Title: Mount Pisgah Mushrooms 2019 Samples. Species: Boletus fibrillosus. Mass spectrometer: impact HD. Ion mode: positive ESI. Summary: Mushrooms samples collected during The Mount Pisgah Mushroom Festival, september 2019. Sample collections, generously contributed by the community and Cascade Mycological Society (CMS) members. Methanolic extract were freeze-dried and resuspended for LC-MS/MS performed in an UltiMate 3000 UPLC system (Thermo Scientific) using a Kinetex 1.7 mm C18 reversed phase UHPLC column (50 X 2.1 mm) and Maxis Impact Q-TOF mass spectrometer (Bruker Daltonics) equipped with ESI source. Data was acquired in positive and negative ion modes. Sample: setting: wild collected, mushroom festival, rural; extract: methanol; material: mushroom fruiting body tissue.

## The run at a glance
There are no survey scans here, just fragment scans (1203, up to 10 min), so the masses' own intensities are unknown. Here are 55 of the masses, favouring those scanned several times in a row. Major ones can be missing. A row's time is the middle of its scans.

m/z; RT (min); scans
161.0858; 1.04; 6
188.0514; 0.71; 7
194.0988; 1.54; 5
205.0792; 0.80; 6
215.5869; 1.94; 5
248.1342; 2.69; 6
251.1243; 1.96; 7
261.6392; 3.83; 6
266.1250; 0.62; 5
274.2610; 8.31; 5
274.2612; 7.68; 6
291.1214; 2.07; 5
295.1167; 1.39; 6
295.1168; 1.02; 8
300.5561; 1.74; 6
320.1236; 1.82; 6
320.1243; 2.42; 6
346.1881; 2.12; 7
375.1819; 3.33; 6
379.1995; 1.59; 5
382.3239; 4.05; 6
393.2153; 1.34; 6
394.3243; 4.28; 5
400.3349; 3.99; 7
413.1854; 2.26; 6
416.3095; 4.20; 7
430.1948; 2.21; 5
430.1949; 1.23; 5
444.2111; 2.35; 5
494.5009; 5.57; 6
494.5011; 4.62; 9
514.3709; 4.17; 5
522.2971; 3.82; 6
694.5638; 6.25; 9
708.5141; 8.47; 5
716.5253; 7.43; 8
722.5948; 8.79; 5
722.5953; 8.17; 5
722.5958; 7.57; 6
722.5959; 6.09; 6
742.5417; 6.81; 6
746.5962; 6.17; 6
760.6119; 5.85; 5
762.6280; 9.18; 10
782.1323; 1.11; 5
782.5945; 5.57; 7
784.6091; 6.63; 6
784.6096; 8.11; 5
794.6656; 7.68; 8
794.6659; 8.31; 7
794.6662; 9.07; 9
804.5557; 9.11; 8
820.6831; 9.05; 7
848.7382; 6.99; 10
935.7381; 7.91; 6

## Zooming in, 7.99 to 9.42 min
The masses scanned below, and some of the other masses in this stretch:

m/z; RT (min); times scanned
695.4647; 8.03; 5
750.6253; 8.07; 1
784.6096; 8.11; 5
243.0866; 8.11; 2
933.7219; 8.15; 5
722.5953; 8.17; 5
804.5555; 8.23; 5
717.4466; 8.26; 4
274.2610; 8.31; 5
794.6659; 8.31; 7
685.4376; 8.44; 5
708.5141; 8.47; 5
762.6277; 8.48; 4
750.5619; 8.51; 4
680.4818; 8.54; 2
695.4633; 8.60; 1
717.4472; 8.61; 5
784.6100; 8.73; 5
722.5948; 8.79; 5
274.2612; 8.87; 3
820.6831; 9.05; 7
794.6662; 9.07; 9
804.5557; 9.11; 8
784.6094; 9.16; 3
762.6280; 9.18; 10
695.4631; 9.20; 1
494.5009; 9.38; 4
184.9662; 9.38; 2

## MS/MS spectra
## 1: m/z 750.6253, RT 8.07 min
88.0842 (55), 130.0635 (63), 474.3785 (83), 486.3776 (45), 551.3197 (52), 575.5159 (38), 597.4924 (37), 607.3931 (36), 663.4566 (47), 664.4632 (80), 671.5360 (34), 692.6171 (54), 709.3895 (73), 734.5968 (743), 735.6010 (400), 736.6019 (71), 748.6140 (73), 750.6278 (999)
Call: Best ion formula, uncertain: C45H84NO7+.
Peak formulas, by exact mass:
- 750.6278: precursor
- 735.6010: C44H81NO7+•
- 734.5968: C44H80NO7+
- 692.6171: C43H82NO5+
- 486.3776: C27H52NO6+
- 474.3785: C26H52NO6+

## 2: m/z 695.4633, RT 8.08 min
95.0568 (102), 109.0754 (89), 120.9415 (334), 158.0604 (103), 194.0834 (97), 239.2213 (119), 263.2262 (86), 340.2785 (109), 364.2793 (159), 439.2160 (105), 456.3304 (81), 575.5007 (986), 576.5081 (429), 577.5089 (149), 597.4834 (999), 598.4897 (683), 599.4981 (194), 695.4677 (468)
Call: Probably PA 34:2, C37H69O8P, as [M+Na]+.
Peak formulas, by exact mass:
- 695.4677: precursor
- 599.4981: C37H68NaO4+
- 597.4834: C37H66NaO4+
- 575.5007: C35H68NaO4+

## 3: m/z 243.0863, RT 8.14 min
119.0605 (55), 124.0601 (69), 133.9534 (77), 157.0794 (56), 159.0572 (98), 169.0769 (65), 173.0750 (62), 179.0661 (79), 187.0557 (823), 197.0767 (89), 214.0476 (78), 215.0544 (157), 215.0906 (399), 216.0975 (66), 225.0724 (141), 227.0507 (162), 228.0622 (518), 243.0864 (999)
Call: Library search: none. No formula scored well. Losses from the precursor: CO to 215.0906, C2H4 to 215.0544. Low-mass fragments fit 119.0605 C7H7N2+.

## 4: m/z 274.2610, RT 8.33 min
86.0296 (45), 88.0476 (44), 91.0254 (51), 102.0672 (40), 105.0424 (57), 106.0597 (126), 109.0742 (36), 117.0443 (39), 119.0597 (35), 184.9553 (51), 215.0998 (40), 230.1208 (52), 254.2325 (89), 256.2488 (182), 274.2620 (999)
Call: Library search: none. No formula scored well. Losses from the precursor: H2O to 256.2488.

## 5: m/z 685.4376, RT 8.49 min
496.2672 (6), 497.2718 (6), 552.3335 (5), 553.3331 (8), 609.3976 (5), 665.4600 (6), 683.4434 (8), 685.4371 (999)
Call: Best ion formula, uncertain: C42H63NaO4P+. Another ion of the same compound would help confirm this.

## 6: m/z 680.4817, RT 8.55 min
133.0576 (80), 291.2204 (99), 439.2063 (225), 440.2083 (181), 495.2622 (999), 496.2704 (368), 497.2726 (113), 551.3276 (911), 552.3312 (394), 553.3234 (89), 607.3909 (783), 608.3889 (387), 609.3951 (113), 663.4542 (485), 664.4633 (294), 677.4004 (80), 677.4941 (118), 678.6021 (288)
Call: Best ion formula, uncertain: C42H67NO4P+. Likely class: Organic phosphoric acids and derivatives.
Peak formulas, by exact mass:
- 664.4633: C42H65O4P+•
- 663.4542: C42H64O4P+
- 608.3889: C37H55NO4P+
- 607.3909: C38H56O4P+
- 551.3276: C34H48O4P+

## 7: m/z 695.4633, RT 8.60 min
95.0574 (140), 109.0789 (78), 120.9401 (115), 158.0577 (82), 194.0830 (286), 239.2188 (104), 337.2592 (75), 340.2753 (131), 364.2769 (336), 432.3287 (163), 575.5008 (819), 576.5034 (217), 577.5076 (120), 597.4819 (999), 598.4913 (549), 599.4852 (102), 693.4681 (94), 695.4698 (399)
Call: The ion is C37H69NaO8P+. Likely class: Glycerophospholipids.
Peak formulas, by exact mass:
- 598.4913: C37H67NaO4+•
- 575.5008: C35H68NaO4+
- 364.2769: C26H36O+•

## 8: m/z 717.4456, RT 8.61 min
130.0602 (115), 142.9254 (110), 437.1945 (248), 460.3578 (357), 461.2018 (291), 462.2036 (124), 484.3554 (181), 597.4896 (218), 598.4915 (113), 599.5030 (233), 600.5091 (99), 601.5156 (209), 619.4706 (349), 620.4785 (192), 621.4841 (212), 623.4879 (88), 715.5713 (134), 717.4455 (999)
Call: Best ion formula, uncertain: C39H67NaO8P+. A better scan would help confirm this.

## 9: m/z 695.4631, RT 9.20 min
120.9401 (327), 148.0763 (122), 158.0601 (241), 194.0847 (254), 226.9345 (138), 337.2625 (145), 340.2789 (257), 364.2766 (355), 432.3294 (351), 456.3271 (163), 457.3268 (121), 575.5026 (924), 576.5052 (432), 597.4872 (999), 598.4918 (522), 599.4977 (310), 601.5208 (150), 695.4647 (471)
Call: Probably PA 34:2, C37H69O8P, as [M+Na]+.
Peak formulas, by exact mass:
- 695.4647: precursor
- 599.4977: C37H68NaO4+
- 598.4918: C37H67NaO4+•
- 597.4872: C37H66NaO4+
- 575.5026: C35H68NaO4+
- 364.2766: C26H36O+•

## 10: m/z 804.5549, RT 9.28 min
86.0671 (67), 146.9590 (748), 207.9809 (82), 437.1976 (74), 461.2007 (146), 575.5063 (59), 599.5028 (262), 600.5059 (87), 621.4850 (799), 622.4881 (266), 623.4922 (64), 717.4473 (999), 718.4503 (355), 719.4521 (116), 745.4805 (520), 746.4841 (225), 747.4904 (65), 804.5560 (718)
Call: Tentatively the lipid PC 36:4 (C44H80NO8P, [M+Na]+).
Peak formulas, by exact mass:
- 804.5560: precursor
- 745.4805: C41H71NaO8P+
- 717.4473: C39H67NaO8P+
- 575.5063: C37H67O4+

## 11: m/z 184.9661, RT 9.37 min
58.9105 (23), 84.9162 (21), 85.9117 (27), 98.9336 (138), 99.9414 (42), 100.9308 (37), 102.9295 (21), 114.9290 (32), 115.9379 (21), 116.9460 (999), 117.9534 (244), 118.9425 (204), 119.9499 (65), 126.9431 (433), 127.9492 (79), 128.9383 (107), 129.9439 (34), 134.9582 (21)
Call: Likely inorganic or metal-containing ion.

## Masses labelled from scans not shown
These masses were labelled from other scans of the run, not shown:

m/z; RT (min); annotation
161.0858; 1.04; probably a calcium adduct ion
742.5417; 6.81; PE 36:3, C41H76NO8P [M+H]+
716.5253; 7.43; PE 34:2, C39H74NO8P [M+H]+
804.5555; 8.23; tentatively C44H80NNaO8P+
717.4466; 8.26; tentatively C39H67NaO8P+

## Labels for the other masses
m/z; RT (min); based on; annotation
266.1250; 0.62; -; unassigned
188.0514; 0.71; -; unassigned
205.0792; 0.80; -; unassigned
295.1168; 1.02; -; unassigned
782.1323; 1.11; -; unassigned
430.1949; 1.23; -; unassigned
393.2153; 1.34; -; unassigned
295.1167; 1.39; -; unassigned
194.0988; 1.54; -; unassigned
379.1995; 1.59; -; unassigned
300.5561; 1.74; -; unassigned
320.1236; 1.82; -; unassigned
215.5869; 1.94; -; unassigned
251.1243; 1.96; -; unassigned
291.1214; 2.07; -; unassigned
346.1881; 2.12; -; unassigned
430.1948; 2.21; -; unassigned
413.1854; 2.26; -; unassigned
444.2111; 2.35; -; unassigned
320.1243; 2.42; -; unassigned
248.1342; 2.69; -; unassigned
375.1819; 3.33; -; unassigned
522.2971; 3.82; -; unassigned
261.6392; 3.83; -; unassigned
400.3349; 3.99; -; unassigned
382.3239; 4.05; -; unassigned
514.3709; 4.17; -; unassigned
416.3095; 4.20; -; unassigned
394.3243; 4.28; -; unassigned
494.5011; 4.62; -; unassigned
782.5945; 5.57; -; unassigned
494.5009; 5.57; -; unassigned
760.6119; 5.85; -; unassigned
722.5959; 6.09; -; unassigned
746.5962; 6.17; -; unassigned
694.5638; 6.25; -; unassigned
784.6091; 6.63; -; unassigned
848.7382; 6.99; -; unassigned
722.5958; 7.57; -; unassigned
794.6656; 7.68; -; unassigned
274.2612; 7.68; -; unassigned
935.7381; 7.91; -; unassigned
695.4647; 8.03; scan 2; likely PA 34:2, C37H69O8P [M+Na]+
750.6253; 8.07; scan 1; tentatively C45H84NO7+
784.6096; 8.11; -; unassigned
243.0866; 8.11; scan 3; unassigned
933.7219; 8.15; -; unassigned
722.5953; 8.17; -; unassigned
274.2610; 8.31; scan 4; unassigned
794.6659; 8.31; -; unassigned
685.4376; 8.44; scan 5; tentatively C42H63NaO4P+
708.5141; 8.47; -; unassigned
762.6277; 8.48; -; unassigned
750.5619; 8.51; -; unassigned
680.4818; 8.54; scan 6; tentatively C42H67NO4P+
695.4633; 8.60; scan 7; C37H69NaO8P+
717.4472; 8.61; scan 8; tentatively C39H67NaO8P+
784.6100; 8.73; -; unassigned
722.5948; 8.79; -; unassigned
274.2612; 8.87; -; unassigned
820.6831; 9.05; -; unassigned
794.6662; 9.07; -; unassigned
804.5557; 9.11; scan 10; tentatively PC 36:4, C44H80NO8P [M+Na]+
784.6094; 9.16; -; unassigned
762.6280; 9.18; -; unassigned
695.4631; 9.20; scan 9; likely PA 34:2, C37H69O8P [M+Na]+
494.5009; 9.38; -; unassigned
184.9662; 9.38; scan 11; probably an inorganic or metal-containing ion